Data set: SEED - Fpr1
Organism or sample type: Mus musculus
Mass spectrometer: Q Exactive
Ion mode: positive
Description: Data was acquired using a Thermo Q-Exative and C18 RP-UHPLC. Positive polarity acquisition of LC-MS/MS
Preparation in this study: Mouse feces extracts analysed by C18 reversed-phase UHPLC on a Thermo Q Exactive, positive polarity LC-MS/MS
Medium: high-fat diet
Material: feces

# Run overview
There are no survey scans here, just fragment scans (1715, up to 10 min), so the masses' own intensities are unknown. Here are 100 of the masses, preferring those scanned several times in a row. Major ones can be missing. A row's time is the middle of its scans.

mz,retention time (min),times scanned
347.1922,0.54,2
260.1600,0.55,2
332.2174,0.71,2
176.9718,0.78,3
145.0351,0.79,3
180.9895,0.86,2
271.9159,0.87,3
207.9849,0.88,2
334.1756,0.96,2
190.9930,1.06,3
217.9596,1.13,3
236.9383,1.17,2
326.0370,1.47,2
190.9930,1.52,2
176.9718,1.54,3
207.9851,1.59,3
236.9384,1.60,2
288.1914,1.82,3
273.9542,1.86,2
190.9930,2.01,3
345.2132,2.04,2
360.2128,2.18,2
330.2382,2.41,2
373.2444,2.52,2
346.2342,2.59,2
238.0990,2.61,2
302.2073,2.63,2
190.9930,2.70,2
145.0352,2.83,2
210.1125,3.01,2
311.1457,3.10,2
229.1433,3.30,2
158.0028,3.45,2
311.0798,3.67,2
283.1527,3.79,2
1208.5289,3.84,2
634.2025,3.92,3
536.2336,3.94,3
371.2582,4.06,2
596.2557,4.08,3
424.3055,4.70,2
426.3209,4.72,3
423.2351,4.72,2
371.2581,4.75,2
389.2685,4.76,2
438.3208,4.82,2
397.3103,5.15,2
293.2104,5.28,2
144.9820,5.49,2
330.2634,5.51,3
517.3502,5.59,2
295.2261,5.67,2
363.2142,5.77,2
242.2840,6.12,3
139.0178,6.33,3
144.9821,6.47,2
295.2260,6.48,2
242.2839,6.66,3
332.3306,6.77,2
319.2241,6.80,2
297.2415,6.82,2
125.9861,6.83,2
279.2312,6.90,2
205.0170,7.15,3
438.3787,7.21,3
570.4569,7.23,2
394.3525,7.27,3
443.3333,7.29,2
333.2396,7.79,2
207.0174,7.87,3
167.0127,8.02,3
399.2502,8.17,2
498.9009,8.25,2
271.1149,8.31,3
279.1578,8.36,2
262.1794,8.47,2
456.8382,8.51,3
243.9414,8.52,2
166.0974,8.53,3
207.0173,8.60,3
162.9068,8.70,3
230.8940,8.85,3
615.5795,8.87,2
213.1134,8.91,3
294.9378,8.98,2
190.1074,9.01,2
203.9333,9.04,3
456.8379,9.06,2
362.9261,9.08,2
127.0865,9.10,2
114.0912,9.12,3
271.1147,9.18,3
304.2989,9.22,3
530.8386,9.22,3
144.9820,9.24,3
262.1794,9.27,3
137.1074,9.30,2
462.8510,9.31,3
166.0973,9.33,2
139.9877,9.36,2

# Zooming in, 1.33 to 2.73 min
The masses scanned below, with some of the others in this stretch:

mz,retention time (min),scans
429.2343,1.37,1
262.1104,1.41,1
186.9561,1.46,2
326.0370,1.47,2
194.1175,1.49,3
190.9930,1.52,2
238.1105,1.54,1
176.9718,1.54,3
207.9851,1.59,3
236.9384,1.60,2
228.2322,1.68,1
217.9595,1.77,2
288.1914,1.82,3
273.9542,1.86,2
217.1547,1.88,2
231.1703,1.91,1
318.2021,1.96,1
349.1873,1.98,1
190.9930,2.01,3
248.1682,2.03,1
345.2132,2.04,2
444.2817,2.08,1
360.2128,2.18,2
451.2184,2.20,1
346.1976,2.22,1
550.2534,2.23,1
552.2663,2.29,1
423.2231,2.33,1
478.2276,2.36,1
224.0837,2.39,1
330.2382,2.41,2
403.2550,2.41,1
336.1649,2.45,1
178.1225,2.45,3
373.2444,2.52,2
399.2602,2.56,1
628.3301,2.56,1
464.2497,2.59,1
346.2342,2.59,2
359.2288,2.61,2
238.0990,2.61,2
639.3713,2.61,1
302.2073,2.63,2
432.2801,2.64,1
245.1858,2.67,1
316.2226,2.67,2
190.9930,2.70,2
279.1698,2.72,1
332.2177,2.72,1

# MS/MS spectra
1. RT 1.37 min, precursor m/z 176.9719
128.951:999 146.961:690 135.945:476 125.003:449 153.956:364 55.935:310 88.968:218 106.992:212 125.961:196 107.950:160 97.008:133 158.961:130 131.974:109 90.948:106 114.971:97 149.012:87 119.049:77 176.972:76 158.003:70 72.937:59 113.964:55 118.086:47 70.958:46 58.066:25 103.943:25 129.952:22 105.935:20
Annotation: Reads as inorganic or metal-containing ion. Confidence 0.80.

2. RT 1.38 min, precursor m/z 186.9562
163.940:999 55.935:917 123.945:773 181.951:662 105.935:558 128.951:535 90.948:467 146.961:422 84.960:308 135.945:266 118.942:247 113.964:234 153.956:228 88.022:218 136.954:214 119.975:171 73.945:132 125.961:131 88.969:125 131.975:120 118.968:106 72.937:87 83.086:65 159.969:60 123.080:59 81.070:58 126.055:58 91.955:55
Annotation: Reads as inorganic or metal-containing ion. Confidence 0.80.

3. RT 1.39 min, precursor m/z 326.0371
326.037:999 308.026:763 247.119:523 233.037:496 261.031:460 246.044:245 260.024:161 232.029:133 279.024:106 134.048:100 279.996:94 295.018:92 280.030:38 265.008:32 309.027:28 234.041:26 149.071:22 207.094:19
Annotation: Tentatively Urothion, CSc1c(C(O)CO)sc2nc3nc(N)[nH]c(=O)c3nc12 (C11H11N5O3S2, [M+H]+). A better scan would help confirm this. Confidence 0.68.
Ranked candidates for C11H11N5O3S2 [M+H]+:
- 0.68 Urothion, CSc1c(C(O)CO)sc2nc3nc(N)[nH]c(=O)c3nc12
- 0.32 other
Annotated peaks:
- m/z 134.048 C7H6N2O+•
- m/z 232.029 C9H6N5OS+ (loss of C2H6O2S)
- m/z 233.037 C9H7N5OS+•
- m/z 246.044 C10H8N5OS+ (loss of CH4O2S)
- m/z 260.024 C10H6N5O2S+
- m/z 261.031 C10H7N5O2S+•
- m/z 279.024 C10H9N5OS2+•
- m/z 279.996 C9H6N5O2S2+ (loss of C2H6O)
- m/z 295.018 C10H9N5O2S2+•
- m/z 308.026 C11H10N5O2S2+ (loss of H2O)
- m/z 326.037 precursor

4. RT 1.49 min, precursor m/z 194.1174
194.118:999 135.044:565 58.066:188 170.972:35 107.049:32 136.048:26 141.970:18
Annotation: Tentatively (4-carboxyphenyl)methyl-trimethylazanium, C[N+](C)(C)Cc1ccc(C(=O)O)cc1 (C11H16NO2, [M]+). Confidence 0.57.
Ranked candidates for C11H16NO2 [M]+:
- 0.57 (4-carboxyphenyl)methyl-trimethylazanium, C[N+](C)(C)Cc1ccc(C(=O)O)cc1
- 0.06 (3-carboxyphenyl)methyl-trimethylazanium, C[N+](C)(C)Cc1cccc(C(=O)O)c1
- 0.37 other
Annotated peaks:
- m/z 58.066 C3H8N+
- m/z 107.049 C7H7O+ (loss of C4H9NO)
- m/z 135.044 C8H7O2+ (loss of C3H9N)
- m/z 194.118 precursor

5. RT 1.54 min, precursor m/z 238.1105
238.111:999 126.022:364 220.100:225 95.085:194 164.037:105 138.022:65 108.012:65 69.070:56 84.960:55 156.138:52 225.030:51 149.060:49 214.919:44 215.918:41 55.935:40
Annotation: Composition C9H20NO4S+; not identified further. Confidence 1.00.
Annotated peaks:
- m/z 69.070 C5H9+
- m/z 95.085 C7H11+
- m/z 108.012 C2H6NO2S+
- m/z 126.022 C2H8NO3S+
- m/z 138.022 C3H8NO3S+
- m/z 156.138 C9H18NO+ (loss of H2O3S)
- m/z 164.037 C5H10NO3S+ (loss of C4H10O)
- m/z 220.100 C9H18NO3S+ (loss of H2O)
- m/z 238.111 precursor

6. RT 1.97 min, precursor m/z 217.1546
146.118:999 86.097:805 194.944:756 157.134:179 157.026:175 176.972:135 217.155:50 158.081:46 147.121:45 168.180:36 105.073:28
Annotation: Likely formula C10H20N2O3 ([M+H]+, ion C10H21N2O3+). Confidence 0.96. Likely class: Carboxylic acids and derivatives.
Annotated peaks:
- m/z 86.097 C5H12N+
- m/z 146.118 C7H16NO2+ (loss of C3H5NO)
- m/z 157.134 C8H17N2O+ (loss of C2H4O2)
- m/z 158.081 C7H12NO3+ (loss of C3H9N)
- m/z 217.155 precursor

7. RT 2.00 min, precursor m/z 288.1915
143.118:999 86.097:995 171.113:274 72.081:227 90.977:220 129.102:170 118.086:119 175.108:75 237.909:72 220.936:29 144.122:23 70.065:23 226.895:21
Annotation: Likely formula C13H25N3O4 ([M+H]+, ion C13H26N3O4+). Confidence 0.99.
Ranked candidates for C13H25N3O4 [M+H]+:
- 0.23 Gly-Ile-Val, CCC(C)C(NC(=O)CN)C(=O)NC(C(=O)O)C(C)C
- 0.07 Gly-Leu-Val, CC(C)CC(NC(=O)CN)C(=O)NC(C(=O)O)C(C)C
- 0.70 other
Annotated peaks:
- m/z 72.081 C4H10N+
- m/z 86.097 C5H12N+
- m/z 118.086 C5H12NO2+
- m/z 129.102 C6H13N2O+
- m/z 143.118 C7H15N2O+
- m/z 171.113 C8H15N2O2+
- m/z 175.108 C7H15N2O3+

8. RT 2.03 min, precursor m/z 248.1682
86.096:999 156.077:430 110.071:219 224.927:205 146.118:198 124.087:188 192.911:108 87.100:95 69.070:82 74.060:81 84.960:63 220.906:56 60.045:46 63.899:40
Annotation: Tentative composition C11H23N2O4+. The selected precursor is its M+1 isotope peak. Confidence 0.70.

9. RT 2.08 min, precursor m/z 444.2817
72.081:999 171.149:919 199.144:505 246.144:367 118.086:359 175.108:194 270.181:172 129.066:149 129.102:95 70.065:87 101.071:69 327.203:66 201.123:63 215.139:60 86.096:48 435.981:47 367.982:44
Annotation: Likely formula C20H37N5O6 ([M+H]+, ion C20H38N5O6+). Confidence 0.99. Likely class: Polypeptides.
Ranked candidates for C20H37N5O6 [M+H]+:
- 0.21 CC(NC(=O)C(NC(=O)C(N)C(C)C)C(C)C)C(=O)NCC(=O)NC(C(=O)O)C(C)C (in silico)
- 0.79 other
Annotated peaks:
- m/z 70.065 C4H8N+
- m/z 72.081 C4H10N+
- m/z 86.096 C5H12N+
- m/z 101.071 C4H9N2O+
- m/z 118.086 C5H12NO2+
- m/z 129.066 C5H9N2O2+
- m/z 129.102 C6H13N2O+
- m/z 171.149 C9H19N2O+
- m/z 175.108 C7H15N2O3+
- m/z 199.144 C10H19N2O2+
- m/z 201.123 C9H17N2O3+
- m/z 215.139 C10H19N2O3+
- m/z 246.144 C10H20N3O4+
- m/z 270.181 C13H24N3O3+
- m/z 327.203 C15H27N4O4+

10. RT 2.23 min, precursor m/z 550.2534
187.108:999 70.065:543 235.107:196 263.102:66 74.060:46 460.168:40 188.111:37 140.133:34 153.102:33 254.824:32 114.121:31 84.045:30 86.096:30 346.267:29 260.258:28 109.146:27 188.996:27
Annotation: Likely formula C25H35N5O9 ([M+H]+, ion C25H36N5O9+). Confidence 0.95. Likely class: Polypeptides.
Ranked candidates for C25H35N5O9 [M+H]+:
- 0.20 CC(NC(=O)C1CCCN1C(=O)C(NC(=O)C(Cc1ccccc1)NC(=O)C(N)CC(=O)O)C(C)O)C(=O)O (in silico)
- 0.80 other
Annotated peaks:
- m/z 70.065 C4H8N+
- m/z 74.060 C3H8NO+
- m/z 187.108 C8H15N2O3+
- m/z 235.107 C12H15N2O3+
- m/z 263.102 C13H15N2O4+

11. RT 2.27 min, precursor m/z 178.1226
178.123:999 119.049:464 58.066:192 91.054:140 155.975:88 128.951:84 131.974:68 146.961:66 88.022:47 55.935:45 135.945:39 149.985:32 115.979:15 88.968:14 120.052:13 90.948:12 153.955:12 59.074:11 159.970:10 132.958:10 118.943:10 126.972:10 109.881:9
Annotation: Composition C11H16NO+; not identified further. Confidence 1.00.
Ranked candidates for C11H16NO [M]+:
- 0.28 (2-formylphenyl)methyl-trimethylazanium, C[N+](C)(C)Cc1ccccc1C=O
- 0.17 trimethyl(phenacyl)azanium, C[N+](C)(C)CC(=O)c1ccccc1
- 0.11 (3-formylphenyl)methyl-trimethylazanium, C[N+](C)(C)Cc1cccc(C=O)c1
- 0.07 (4-formylphenyl)methyl-trimethylazanium, C[N+](C)(C)Cc1ccc(C=O)cc1
- 0.37 other
Annotated peaks:
- m/z 58.066 C3H8N+
- m/z 91.054 C7H7+ (loss of C4H9NO)
- m/z 119.049 C8H7O+ (loss of C3H9N)
- m/z 178.123 precursor

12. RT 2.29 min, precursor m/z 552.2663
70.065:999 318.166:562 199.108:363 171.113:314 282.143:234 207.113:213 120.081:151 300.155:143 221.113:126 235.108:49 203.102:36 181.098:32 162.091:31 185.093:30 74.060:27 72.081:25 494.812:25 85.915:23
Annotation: Likely formula C25H37N5O9 ([M+H]+, ion C25H38N5O9+). Confidence 0.98. Likely class: Polypeptides.
Ranked candidates for C25H37N5O9 [M+H]+:
- 0.20 CC(O)C(NC(=O)C(NC(=O)C1CCCN1C(=O)C(Cc1ccccc1)NC(=O)C(N)CO)C(C)O)C(=O)O (in silico)
- 0.80 other
Annotated peaks:
- m/z 70.065 C4H8N+
- m/z 120.081 C8H10N+
- m/z 171.113 C8H15N2O2+
- m/z 199.108 C9H15N2O3+
- m/z 207.113 C11H15N2O2+
- m/z 221.113 C8H17N2O5+
- m/z 235.108 C12H15N2O3+
- m/z 300.155 C13H22N3O5+
- m/z 318.166 C13H24N3O6+

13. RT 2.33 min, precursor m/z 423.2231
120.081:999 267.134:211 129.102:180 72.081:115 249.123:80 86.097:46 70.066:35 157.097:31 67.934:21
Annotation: Likely formula C20H30N4O6 ([M+H]+, ion C20H31N4O6+). Confidence 1.00. Likely class: Polypeptides.
Ranked candidates for C20H30N4O6 [M+H]+:
- 0.17 CC(C)C(NC(=O)CN)C(=O)NC(Cc1ccccc1)C(=O)NC(C(=O)O)C(C)O (in silico)
- 0.83 other
Annotated peaks:
- m/z 72.081 C4H10N+
- m/z 86.097 C5H12N+
- m/z 120.081 C8H10N+
- m/z 129.102 C6H13N2O+
- m/z 249.123 C13H17N2O3+
- m/z 267.134 C13H19N2O4+

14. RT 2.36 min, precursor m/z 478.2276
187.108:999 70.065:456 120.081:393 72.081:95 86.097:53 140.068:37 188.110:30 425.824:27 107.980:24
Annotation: Composition C22H32N5O7+; not identified further. Confidence 0.94. Likely class: Polypeptides.
Annotated peaks:
- m/z 70.065 C4H8N+
- m/z 72.081 C4H10N+
- m/z 86.097 C5H12N+
- m/z 120.081 C8H10N+
- m/z 187.108 C8H15N2O3+

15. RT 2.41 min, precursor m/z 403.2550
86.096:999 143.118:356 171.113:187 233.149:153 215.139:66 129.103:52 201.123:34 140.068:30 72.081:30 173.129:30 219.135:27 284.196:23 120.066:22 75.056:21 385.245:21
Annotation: Likely formula C18H34N4O6 ([M+H]+, ion C18H35N4O6+). Confidence 0.98. Likely class: Polypeptides.
Annotated peaks:
- m/z 86.096 C5H12N+
- m/z 129.103 C6H13N2O+
- m/z 143.118 C7H15N2O+
- m/z 171.113 C8H15N2O2+
- m/z 215.139 C10H19N2O3+
- m/z 233.149 C10H21N2O4+

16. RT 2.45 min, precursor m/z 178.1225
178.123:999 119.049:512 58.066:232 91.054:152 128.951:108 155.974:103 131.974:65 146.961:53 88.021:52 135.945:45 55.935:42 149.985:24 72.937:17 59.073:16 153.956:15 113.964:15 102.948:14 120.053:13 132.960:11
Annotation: Composition C11H16NO+; not identified further. Confidence 1.00.
Ranked candidates for C11H16NO [M]+:
- 0.28 (2-formylphenyl)methyl-trimethylazanium, C[N+](C)(C)Cc1ccccc1C=O
- 0.17 trimethyl(phenacyl)azanium, C[N+](C)(C)CC(=O)c1ccccc1
- 0.11 (3-formylphenyl)methyl-trimethylazanium, C[N+](C)(C)Cc1cccc(C=O)c1
- 0.07 (4-formylphenyl)methyl-trimethylazanium, C[N+](C)(C)Cc1ccc(C=O)cc1
- 0.37 other
Annotated peaks:
- m/z 58.066 C3H8N+
- m/z 91.054 C7H7+ (loss of C4H9NO)
- m/z 119.049 C8H7O+ (loss of C3H9N)
- m/z 178.123 precursor

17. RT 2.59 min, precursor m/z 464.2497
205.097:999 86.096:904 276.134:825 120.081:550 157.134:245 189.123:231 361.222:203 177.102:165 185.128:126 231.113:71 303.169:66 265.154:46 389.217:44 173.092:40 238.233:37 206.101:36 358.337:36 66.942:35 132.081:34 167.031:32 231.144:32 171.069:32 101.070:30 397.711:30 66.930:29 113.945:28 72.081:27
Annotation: Likely formula C22H33N5O6 ([M+H]+, ion C22H34N5O6+). Confidence 0.94. Likely class: Polypeptides.
Ranked candidates for C22H33N5O6 [M+H]+:
- 0.16 CCC(C)C(NC(=O)C(C)NC(=O)CNC(=O)C(N)Cc1ccccc1)C(=O)NCC(=O)O (in silico)
- 0.84 other
Annotated peaks:
- m/z 86.096 C5H12N+
- m/z 120.081 C8H10N+
- m/z 157.134 C8H17N2O+
- m/z 177.102 C10H13N2O+
- m/z 185.128 C9H17N2O2+
- m/z 189.123 C8H17N2O3+
- m/z 205.097 C11H13N2O2+
- m/z 231.113 C13H15N2O2+
- m/z 276.134 C14H18N3O3+
- m/z 361.222 C19H29N4O3+
- m/z 389.217 C20H29N4O4+ (loss of C2H5NO2)

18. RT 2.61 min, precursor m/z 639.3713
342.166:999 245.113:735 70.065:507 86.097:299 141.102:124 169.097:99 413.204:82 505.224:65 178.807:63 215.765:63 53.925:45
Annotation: Likely formula C30H50N6O9 ([M+H]+, ion C30H51N6O9+). Confidence 0.96. Likely class: Polypeptides.
Ranked candidates for C30H50N6O9 [M+H]+:
- 0.08 CCC(C)C(N)C(=O)NC(C(=O)NC(C)C(=O)N1CCCC1C(=O)N1CCCC1C(=O)NC(CCC(=O)O)C(=O)O)C(C)CC (in silico)
- 0.03 CCC(C)C(N)C(=O)NC(CC(C)C)C(=O)NC(C)C(=O)N1CCCC1C(=O)N1CCCC1C(=O)NC(CCC(=O)O)C(=O)O (in silico)
- 0.89 other
Annotated peaks:
- m/z 70.065 C4H8N+
- m/z 86.097 C5H12N+
- m/z 141.102 C7H13N2O+
- m/z 169.097 C8H13N2O2+
- m/z 245.113 C10H17N2O5+
- m/z 342.166 C15H24N3O6+

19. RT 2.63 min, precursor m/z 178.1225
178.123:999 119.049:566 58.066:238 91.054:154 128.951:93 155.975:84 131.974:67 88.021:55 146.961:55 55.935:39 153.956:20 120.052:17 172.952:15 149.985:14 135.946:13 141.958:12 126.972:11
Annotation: Composition C11H16NO+; not identified further. Confidence 1.00.
Ranked candidates for C11H16NO [M]+:
- 0.28 (2-formylphenyl)methyl-trimethylazanium, C[N+](C)(C)Cc1ccccc1C=O
- 0.17 trimethyl(phenacyl)azanium, C[N+](C)(C)CC(=O)c1ccccc1
- 0.11 (3-formylphenyl)methyl-trimethylazanium, C[N+](C)(C)Cc1cccc(C=O)c1
- 0.07 (4-formylphenyl)methyl-trimethylazanium, C[N+](C)(C)Cc1ccc(C=O)cc1
- 0.37 other
Annotated peaks:
- m/z 58.066 C3H8N+
- m/z 91.054 C7H7+ (loss of C4H9NO)
- m/z 119.049 C8H7O+ (loss of C3H9N)
- m/z 178.123 precursor

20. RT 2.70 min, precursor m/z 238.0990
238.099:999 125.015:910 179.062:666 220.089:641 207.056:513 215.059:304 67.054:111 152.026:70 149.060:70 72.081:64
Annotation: Level 2: Ketamine | C13H16ClNO | [M+H]+ | CNC1(c2ccccc2Cl)CCCCC1=O. Class: Benzenoids > Benzene and substituted derivatives.
Annotated peaks:
- m/z 67.054 C5H7+
- m/z 125.015 C7H6Cl+ chlorobenzyl
- m/z 152.026 C8H7ClN+ (loss of C5H10O)
- m/z 179.062 C11H12Cl+ (loss of C2H5NO)
- m/z 207.056 C12H12ClO+ (loss of CH5N)
- m/z 220.089 C13H15ClN+ (loss of H2O)
- m/z 238.099 precursor

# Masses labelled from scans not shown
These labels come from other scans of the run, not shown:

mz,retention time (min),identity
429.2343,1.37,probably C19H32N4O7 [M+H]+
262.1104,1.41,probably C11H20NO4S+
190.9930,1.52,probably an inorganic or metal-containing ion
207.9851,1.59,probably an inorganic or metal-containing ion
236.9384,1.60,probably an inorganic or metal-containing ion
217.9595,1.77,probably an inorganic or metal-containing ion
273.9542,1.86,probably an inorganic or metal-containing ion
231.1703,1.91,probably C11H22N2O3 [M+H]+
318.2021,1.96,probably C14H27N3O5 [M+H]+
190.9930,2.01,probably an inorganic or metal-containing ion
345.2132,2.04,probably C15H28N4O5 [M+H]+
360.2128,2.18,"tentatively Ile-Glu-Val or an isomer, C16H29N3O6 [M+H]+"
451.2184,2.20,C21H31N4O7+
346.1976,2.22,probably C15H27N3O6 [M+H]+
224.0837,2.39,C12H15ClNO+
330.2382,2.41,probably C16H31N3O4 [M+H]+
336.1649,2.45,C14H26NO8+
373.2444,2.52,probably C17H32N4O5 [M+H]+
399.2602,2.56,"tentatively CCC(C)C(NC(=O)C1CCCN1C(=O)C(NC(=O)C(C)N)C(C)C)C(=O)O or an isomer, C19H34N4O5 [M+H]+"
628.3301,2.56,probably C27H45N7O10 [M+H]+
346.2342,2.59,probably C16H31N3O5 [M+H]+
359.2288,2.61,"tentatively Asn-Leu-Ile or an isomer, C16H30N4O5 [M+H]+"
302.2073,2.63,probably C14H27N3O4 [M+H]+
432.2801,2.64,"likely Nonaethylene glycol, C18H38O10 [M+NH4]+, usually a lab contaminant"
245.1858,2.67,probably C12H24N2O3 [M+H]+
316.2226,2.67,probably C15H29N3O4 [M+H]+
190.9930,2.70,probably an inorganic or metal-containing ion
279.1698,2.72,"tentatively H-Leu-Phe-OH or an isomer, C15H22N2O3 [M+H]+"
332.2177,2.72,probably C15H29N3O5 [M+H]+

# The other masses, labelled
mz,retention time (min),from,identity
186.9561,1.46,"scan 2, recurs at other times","probably an inorganic or metal-containing ion (perhaps background, or a peak's tail)"
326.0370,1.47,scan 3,"tentatively Urothion, C11H11N5O3S2 [M+H]+"
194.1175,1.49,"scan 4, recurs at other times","tentatively (4-carboxyphenyl)methyl-trimethylazanium, C11H16NO2 [M]+, usually a lab contaminant (perhaps background, or a peak's tail)"
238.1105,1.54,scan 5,C9H20NO4S+
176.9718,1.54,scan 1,probably an inorganic or metal-containing ion
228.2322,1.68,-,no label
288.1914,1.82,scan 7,probably C13H25N3O4 [M+H]+
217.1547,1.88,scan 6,probably C10H20N2O3 [M+H]+
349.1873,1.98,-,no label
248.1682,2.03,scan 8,perhaps an isotope peak of C11H23N2O4+
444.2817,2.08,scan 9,probably C20H37N5O6 [M+H]+
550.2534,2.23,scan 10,probably C25H35N5O9 [M+H]+
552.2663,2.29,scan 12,probably C25H37N5O9 [M+H]+
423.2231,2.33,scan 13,probably C20H30N4O6 [M+H]+
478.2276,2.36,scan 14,C22H32N5O7+
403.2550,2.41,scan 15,probably C18H34N4O6 [M+H]+
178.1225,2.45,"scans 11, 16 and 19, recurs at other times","C11H16NO+ (perhaps background, or a peak's tail)"
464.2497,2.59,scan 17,probably C22H33N5O6 [M+H]+
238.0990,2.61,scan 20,"putatively Ketamine, C13H16ClNO [M+H]+"
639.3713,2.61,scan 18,probably C30H50N6O9 [M+H]+